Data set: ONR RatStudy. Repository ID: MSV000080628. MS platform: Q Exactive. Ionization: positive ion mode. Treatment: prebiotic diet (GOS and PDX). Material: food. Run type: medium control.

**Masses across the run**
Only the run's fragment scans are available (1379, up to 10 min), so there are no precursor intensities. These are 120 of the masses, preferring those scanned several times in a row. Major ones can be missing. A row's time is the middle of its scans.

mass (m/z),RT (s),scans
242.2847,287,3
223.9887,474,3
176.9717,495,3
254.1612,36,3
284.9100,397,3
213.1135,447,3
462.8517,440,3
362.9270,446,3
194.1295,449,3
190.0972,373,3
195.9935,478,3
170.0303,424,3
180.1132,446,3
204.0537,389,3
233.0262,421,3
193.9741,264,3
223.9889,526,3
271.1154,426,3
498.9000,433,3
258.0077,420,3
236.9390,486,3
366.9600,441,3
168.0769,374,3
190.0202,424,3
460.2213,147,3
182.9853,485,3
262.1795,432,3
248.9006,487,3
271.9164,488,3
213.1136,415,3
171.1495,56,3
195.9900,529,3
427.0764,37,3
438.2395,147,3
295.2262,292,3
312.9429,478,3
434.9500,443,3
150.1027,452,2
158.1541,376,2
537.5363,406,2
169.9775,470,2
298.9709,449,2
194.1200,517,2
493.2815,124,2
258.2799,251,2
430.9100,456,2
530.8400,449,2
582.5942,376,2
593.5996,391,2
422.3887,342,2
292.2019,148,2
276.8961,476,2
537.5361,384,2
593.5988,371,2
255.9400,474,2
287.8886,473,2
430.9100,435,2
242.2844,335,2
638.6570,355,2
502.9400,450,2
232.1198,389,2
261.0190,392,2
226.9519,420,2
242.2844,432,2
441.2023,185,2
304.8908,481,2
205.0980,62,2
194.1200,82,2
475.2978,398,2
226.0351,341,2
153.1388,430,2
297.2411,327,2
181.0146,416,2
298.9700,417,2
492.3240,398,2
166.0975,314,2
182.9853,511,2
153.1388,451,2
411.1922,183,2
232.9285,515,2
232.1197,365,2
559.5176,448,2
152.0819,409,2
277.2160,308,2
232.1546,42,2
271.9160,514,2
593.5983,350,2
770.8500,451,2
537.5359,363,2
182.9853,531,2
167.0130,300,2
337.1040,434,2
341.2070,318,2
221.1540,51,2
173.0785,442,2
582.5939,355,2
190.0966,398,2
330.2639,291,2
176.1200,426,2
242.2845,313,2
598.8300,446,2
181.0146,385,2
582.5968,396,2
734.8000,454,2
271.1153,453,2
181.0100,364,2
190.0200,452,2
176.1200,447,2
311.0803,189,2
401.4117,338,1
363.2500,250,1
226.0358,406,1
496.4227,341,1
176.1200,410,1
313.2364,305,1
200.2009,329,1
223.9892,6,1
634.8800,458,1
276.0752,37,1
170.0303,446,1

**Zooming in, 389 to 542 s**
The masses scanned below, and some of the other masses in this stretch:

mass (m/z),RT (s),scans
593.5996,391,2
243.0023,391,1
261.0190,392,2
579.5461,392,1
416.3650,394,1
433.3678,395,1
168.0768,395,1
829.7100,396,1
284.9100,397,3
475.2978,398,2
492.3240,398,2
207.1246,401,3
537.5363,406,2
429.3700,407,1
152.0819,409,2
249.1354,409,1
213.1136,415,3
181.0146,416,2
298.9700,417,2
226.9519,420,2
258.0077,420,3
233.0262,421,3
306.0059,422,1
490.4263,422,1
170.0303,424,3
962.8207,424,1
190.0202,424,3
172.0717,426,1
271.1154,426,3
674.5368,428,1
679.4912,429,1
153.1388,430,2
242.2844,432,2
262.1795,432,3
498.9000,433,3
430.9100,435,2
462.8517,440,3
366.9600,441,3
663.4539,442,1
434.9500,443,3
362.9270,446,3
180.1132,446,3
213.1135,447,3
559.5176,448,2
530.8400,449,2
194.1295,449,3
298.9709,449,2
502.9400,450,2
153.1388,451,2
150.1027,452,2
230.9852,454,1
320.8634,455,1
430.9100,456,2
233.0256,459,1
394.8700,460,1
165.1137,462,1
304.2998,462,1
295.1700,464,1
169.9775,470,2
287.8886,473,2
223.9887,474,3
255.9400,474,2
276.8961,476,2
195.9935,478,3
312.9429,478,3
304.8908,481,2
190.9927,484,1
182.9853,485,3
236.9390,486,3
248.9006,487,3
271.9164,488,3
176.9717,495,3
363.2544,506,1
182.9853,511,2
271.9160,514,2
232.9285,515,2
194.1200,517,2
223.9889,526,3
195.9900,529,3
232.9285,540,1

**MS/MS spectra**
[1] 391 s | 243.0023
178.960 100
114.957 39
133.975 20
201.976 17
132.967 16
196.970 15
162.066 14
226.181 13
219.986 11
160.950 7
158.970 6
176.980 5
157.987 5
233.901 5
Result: Likely inorganic or metal-containing ion. Estimated probability 0.80.

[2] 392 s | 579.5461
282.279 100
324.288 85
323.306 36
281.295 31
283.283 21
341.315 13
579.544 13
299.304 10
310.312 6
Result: Likely formula C36H70N2O3 ([M+H]+, ion C36H71N2O3+). Estimated probability 0.96. Likely class: Fatty Acyls.
Candidates for C36H70N2O3 [M+H]+, with the chance of each: CCCCCCCCCCCCCCCC(=O)NCCN(C(C)=O)C(=O)CCCCCCCCCCCCCCC (in silico) (22%) | other (78%)
Assigned peaks: 281.295 C18H37N2+ | 282.279 C18H36NO+ | 299.304 C18H39N2O+ | 310.312 C20H40NO+ | 323.306 C20H39N2O+ | 324.288 C20H38NO2+ | 341.315 C20H41N2O2+ | 579.544 C36H71N2O3+ precursor

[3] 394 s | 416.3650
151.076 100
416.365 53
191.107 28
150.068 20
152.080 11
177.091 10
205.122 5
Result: Ranked ion formulas (unconfirmed): C24H51NO2P+ 0.10. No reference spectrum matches.

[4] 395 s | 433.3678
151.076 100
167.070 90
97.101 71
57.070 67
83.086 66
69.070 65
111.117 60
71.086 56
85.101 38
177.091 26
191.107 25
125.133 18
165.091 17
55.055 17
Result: Ion formula C28H49O3+; adduct and structure open. Estimated probability 0.90. Likely class: Prenol lipids. This scan alone may not settle the call.
Candidates for C28H48O3 [M+H]+, with the chance of each: Cc1c(C)c2c(c(O)c1O)CCC(C)(CCCC(C)CCCC(C)CCCC(C)C)O2 (19%) | CC1=C(C)C2(O)OC(C)(CCCC(C)CCCC(C)CCCC(C)C)CCC2=CC1=O (10%) | Cc1cc(O)c(CO)c2c1OC(C)(CCCC(C)CCCC(C)CCCC(C)C)CC2 (8%) | beta-Tocopheryl quinone, CC1=CC(=O)C(C)=C(CCC(C)(O)CCCC(C)CCCC(C)CCCC(C)C)C1=O (3%) | other (60%)
Assigned peaks: 55.055 C4H7+ | 57.070 C4H9+ | 69.070 C5H9+ | 71.086 C5H11+ | 83.086 C6H11+ | 85.101 C6H13+ | 97.101 C7H13+ | 111.117 C8H15+ | 125.133 C9H17+ | 151.076 C9H11O2+ | 165.091 C10H13O2+ | 167.070 C9H11O3+ | 177.091 C11H13O2+ | 191.107 C12H15O2+

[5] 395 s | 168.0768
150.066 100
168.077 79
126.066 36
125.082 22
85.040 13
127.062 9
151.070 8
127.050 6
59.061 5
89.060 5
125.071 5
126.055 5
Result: Likely formula C7H9N3O2 ([M+H]+, ion C7H10N3O2+). Estimated probability 0.96.
Candidates for C7H9N3O2 [M+H]+, with the chance of each: N-(6-methoxypyrimidin-4-yl)acetamide, COc1cc(NC(C)=O)ncn1 (6%) | CC(=O)c1c(N)nc(C)[nH]c1=O (in silico) (4%) | N-(2-methyl-6-oxo-1H-pyrimidin-4-yl)acetamide, CC(=O)Nc1cc(=O)[nH]c(C)n1 (in silico) (3%) | other (87%)
Assigned peaks: 59.061 C2H7N2+ | 85.040 C3H5N2O+ | 125.071 C6H9N2O+ | 126.055 C6H8NO2+ | 126.066 C5H8N3O+ | 127.050 C5H7N2O2+ | 150.066 C7H8N3O+ | 168.077 C7H10N3O2+ precursor

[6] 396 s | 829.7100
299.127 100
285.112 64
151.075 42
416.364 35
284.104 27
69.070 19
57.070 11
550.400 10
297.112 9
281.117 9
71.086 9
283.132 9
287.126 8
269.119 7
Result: Low-mass fragments fit 71.086 C5H11+, 69.070 C5H9+, 57.070 C4H9+. No formula scored well. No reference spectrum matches.

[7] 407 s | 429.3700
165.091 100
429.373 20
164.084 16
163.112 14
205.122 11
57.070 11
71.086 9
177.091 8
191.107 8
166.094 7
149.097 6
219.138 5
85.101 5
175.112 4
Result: Ion formula C29H49O2+; adduct and structure open. Estimated probability 0.99. Likely class: Prenol lipids.
Candidates, with the chance of each: Cc1c(C)c2c(c(C)c1O)C=CC(C)(CCCC(C)CCCC(C)CCCC(C)C)O2 as [M+H]+ (12%) | Tocopherylquinone, CC1=C(C)C(=O)C(CCC(C)(O)CCCC(C)CCCC(C)CCCC(C)C)=C(C)C1=O as [M+H-H2O]+ (9%) | Cc1c(C)c2c(c(C)c1O)CCC(C)(CCCC(C)CCCC(C)CCCC(C)(C)O)O2 as [M+H-H2O]+ (4%) | 13-hydroxy-alpha-tocopherol, Cc1c(C)c2c(c(C)c1O)CCC(C)(CCCC(C)CCCC(C)CCCC(C)CO)O2 as [M+H-H2O]+ (3%) | other (72%)
Assigned peaks: 57.070 C4H9+ | 71.086 C5H11+ | 85.101 C6H13+ | 149.097 C10H13O+ | 163.112 C11H15O+ | 164.084 C10H12O2+• | 165.091 C10H13O2+ | 175.112 C12H15O+ | 177.091 C11H13O2+ | 191.107 C12H15O2+ | 205.122 C13H17O2+ | 219.138 C14H19O2+ | 429.373 C29H49O2+ precursor

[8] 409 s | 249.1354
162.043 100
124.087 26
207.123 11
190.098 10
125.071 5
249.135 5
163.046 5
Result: Ranked ion formulas (unconfirmed): C12H17N4O2+ 0.32. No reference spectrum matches.

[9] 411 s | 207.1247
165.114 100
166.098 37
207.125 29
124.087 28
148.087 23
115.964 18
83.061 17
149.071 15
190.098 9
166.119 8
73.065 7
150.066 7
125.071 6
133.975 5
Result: Ion formula C10H15N4O+; adduct and structure open. Estimated probability 0.95.
Assigned peaks: 73.065 C4H9O+ | 83.061 C4H7N2+ | 124.087 C6H10N3+ | 125.071 C6H9N2O+ | 148.087 C8H10N3+ | 149.071 C8H9N2O+ | 150.066 C7H8N3O+ | 165.114 C8H13N4+ | 166.098 C8H12N3O+ | 190.098 C10H12N3O+ | 207.125 C10H15N4O+ precursor

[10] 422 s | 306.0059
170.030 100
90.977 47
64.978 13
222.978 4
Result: No formula scored well. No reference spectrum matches.

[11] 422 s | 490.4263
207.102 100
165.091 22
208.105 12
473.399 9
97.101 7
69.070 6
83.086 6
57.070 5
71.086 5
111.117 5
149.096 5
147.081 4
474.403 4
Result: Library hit: alpha-TOCHOPHERYL ACETATE; C31H52O3; [M+NH4]+; C(CCC(C)CCCC(C)CCCC(C)C)C1(C)CCc2c(C)c(OC(C)=O)c(C)c(C)c2O1. Chain, branch and double-bond positions are not determined. (Prenol lipids).
Assigned peaks: 57.070 C4H9+ | 69.070 C5H9+ | 71.086 C5H11+ | 83.086 C6H11+ | 97.101 C7H13+ | 111.117 C8H15+ | 147.081 C10H11O+ | 149.096 C10H13O+ | 165.091 C10H13O2+ | 207.102 C12H15O3+

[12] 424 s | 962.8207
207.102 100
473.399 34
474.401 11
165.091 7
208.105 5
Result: Appears at about the same time as scan 11, and the two masses fit one molecule, C31H52O3, as [M+NH4]+ there and [2M+NH4]+ here. [2M+NH4]+ of C31H52O3; probably alpha-TOCHOPHERYL ACETATE, CC(=O)Oc1c(C)c(C)c2c(c1C)CCC(C)(CCCC(C)CCCC(C)CCCC(C)C)O2 or a near isomer. Estimated probability 0.86. Likely class: Prenol lipids. This ion alone may not settle the call.
Assigned peaks: 165.091 C10H13O2+ | 207.102 C12H15O3+ | 473.399 C31H53O3+

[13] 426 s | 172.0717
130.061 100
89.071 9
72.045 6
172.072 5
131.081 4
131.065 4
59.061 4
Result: Ion formula C6H10N3O3+; adduct and structure open. Estimated probability 1.00.
Assigned peaks: 59.061 C2H7N2+ | 72.045 C3H6NO+ | 89.071 C3H9N2O+ | 130.061 C4H8N3O2+ | 172.072 C6H10N3O3+ precursor

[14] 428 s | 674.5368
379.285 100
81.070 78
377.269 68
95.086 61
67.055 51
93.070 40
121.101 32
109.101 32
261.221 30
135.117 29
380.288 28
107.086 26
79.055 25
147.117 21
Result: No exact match. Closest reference: DG 36:5 ([M+NH4]+ 632.5249), shifted by +42.0106 (+C2H2O). That gives C41H68O6 ([M+NH4]+). The scaffold is a hypothesis.
Assigned peaks: 93.070 C7H9+ | 95.086 C7H11+ | 107.086 C8H11+ | 109.101 C8H13+ | 121.101 C9H13+ | 135.117 C10H15+ | 147.117 C11H15+ | 261.221 C18H29O+ | 377.269 C23H37O4+ | 379.285 C23H39O4+

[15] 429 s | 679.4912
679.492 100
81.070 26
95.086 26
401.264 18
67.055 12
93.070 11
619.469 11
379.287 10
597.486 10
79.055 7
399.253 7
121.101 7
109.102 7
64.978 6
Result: Elutes with scan 14, and the two masses fit one molecule, C41H68O6, as [M+NH4]+ there and [M+Na]+ here. Going by this scan only: Precursor loses C2H4O2 to 619.469. Low-mass fragments fit 121.101 C9H13+, 109.102 C8H13+, 95.086 C7H11+, 93.070 C7H9+, 81.070 C6H9+, 79.055 C6H7+, 67.055 C5H7+. Ranked ion formulas (unconfirmed): C35H71N2O8S+ 0.15. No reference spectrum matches.

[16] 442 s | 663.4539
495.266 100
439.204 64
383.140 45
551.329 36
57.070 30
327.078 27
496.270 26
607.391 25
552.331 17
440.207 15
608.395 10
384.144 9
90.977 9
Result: Level 2: Tris(2,4-di-tert-butylphenyl)phosphate | C42H63O4P | [M+H]+ | CC(C)(C)c1ccc(OP(=O)(Oc2ccc(C(C)(C)C)cc2C(C)(C)C)Oc2ccc(C(C)(C)C)cc2C(C)(C)C)c(C(C)(C)C)c1. Belongs to Organic acids and derivatives / Organic phosphoric acids and derivatives.
Assigned peaks: 327.078 C18H16O4P+ | 383.140 C22H24O4P+ | 439.204 C26H32O4P+ | 495.266 C30H40O4P+ | 551.329 C34H48O4P+ | 607.391 C38H56O4P+

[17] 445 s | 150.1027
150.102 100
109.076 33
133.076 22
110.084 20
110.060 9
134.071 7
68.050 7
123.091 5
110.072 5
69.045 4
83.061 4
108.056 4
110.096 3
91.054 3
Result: Ion formula C8H12N3+; adduct and structure open. Estimated probability 1.00.
Assigned peaks: 68.050 C4H6N+ | 69.045 C3H5N2+ | 83.061 C4H7N2+ | 91.054 C7H7+ | 108.056 C5H6N3+ | 109.076 C6H9N2+ | 110.072 C5H8N3+ | 110.096 C7H12N+ | 123.091 C7H11N2+ | 133.076 C8H9N2+ | 134.071 C7H8N3+ | 150.102 C8H12N3+ precursor

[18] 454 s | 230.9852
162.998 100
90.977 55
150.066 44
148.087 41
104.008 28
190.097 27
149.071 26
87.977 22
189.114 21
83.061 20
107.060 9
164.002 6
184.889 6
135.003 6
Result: No formula scored well. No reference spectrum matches.

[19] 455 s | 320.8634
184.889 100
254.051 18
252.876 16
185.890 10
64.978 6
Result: Likely inorganic or metal-containing ion. Estimated probability 0.80.

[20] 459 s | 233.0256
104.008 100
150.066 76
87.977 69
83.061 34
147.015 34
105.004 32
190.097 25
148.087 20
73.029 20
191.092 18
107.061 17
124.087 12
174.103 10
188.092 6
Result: Low-mass fragments fit 73.029 C3H5O2+. No formula scored well. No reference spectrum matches.

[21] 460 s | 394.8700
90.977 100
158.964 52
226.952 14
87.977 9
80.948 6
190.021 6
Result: Likely inorganic or metal-containing ion. Estimated probability 0.80.

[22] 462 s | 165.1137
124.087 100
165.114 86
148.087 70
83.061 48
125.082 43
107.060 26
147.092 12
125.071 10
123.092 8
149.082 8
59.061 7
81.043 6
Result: Ion formula C8H13N4+; adduct and structure open. Estimated probability 1.00.
Assigned peaks: 59.061 C2H7N2+ | 83.061 C4H7N2+ | 107.060 C6H7N2+ | 123.092 C7H11N2+ | 124.087 C6H10N3+ | 125.082 C5H9N4+ | 148.087 C8H10N3+ | 149.082 C7H9N4+ | 165.114 C8H13N4+ precursor

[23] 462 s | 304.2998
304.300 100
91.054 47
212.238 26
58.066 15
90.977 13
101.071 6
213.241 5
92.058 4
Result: [M]+ of C21H38N: Benzododecinium, CCCCCCCCCCCC[N+](C)(C)Cc1ccccc1, or an isomer much like it. Estimated probability 0.93. Likely class: Benzene and substituted derivatives.
Candidates for C21H38N [M]+, with the chance of each: Benzododecinium, CCCCCCCCCCCC[N+](C)(C)Cc1ccccc1 (47%) | other (53%)
Assigned peaks: 58.066 C3H8N+ | 91.054 C7H7+ | 212.238 C14H30N+ | 304.300 C21H38N+ precursor

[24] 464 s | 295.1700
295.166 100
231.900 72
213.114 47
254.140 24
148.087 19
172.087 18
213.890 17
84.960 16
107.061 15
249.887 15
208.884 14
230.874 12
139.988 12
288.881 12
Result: Low-mass fragments fit 107.061 C6H7N2+. No formula scored well. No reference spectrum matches.

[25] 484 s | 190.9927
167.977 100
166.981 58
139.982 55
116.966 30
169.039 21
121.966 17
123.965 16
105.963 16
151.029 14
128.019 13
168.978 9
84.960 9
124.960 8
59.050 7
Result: Likely inorganic or metal-containing ion. Estimated probability 0.80.

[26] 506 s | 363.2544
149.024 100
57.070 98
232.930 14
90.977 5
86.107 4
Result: Likely formula C22H34O4 ([M+H]+, ion C22H35O4+). Estimated probability 1.00. Likely class: Benzene and substituted derivatives.
Candidates for C22H34O4 [M+H]+, with the chance of each: Diisoheptyl phthalate, CC(C)CCCCOC(=O)c1ccccc1C(=O)OCCCCC(C)C (30%) | Diheptyl phthalate, CCCCCCCOC(=O)c1ccccc1C(=O)OCCCCCCC (23%) | other (47%)
Assigned peaks: 57.070 C4H9+ | 149.024 C8H5O3+

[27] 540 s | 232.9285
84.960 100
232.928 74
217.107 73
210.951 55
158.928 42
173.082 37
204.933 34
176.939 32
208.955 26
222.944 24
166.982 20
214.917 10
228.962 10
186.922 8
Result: Likely inorganic or metal-containing ion. Estimated probability 0.80.

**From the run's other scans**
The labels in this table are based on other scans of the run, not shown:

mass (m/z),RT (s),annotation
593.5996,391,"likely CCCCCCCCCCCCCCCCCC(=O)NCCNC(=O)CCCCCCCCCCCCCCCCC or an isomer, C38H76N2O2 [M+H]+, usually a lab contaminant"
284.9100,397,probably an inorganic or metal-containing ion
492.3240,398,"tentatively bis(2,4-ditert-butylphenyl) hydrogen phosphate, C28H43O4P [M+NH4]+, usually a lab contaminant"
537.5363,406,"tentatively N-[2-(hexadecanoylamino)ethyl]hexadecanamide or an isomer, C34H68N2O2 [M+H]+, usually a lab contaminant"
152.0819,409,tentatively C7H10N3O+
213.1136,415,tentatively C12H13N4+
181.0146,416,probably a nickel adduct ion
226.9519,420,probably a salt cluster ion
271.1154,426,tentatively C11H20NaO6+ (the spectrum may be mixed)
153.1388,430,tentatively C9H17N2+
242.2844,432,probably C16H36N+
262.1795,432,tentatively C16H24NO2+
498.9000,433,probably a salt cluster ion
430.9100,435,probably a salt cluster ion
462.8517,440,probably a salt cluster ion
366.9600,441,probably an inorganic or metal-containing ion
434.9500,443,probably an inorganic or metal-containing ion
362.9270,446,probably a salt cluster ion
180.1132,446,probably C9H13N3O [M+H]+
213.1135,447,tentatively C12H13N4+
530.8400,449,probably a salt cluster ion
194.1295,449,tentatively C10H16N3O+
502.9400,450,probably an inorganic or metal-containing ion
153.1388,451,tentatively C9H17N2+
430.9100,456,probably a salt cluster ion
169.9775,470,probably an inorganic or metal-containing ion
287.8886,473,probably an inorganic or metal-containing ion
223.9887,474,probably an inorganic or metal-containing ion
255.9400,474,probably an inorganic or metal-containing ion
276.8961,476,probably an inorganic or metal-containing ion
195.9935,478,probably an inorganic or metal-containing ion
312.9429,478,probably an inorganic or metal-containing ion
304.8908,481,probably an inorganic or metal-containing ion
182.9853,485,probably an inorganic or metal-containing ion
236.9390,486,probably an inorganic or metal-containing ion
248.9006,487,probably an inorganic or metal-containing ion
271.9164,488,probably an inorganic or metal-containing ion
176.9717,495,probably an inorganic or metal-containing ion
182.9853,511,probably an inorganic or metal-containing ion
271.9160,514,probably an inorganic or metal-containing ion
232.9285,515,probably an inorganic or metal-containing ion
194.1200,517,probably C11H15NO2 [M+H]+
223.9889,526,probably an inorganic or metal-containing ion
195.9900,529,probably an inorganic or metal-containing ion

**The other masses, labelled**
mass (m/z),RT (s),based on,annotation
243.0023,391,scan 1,probably an inorganic or metal-containing ion
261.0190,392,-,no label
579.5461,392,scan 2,probably C36H70N2O3 [M+H]+
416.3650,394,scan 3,no label
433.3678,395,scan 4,probably C28H49O3+
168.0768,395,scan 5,probably C7H9N3O2 [M+H]+
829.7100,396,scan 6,no label
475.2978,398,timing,"probably [M+H]+ of the molecule that gives 492.3240 (C28H43O4P), usually a lab contaminant"
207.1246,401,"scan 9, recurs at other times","C10H15N4O+ (perhaps background, or a peak's tail)"
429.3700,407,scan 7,C29H49O2+
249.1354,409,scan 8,no label
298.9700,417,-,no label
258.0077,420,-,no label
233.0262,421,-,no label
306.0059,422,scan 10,no label
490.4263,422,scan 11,"putatively alpha-TOCHOPHERYL ACETATE or an isomer, C31H52O3 [M+NH4]+"
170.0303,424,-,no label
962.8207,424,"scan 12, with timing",probably [2M+NH4]+ of the molecule that gives 490.4263 (putatively alpha-TOCHOPHERYL ACETATE or an isomer)
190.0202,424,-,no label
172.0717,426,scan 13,C6H10N3O3+
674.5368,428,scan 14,probably C41H68O6 [M+NH4]+
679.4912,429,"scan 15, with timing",probably [M+Na]+ of the molecule that gives 674.5368 (C41H68O6)
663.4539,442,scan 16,"putatively Tris(2,4-di-tert-butylphenyl)phosphate, C42H63O4P [M+H]+, usually a lab contaminant"
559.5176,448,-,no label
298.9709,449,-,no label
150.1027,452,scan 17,C8H12N3+
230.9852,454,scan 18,no label
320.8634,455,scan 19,probably an inorganic or metal-containing ion
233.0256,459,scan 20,no label
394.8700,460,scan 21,probably an inorganic or metal-containing ion
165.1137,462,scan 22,C8H13N4+
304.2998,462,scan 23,"Benzododecinium or an isomer, C21H38N [M]+, usually a lab contaminant"
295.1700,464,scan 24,no label
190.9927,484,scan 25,probably an inorganic or metal-containing ion
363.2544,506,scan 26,probably C22H34O4 [M+H]+
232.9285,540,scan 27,probably an inorganic or metal-containing ion

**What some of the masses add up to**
- At 398 s, 2 masses probably come from one molecule, tentatively bis(2,4-ditert-butylphenyl) hydrogen phosphate (C28H43O4P), usually a lab contaminant: 492.3240 [M+NH4]+ and 475.2978 [M+H]+.
- At 422 s, 2 masses probably come from one molecule, putatively alpha-TOCHOPHERYL ACETATE or an isomer (C31H52O3): 490.4263 [M+NH4]+ and 962.8207 [2M+NH4]+.
- At 428 s, 2 masses probably come from one molecule, C41H68O6: 674.5368 [M+NH4]+ and 679.4912 [M+Na]+.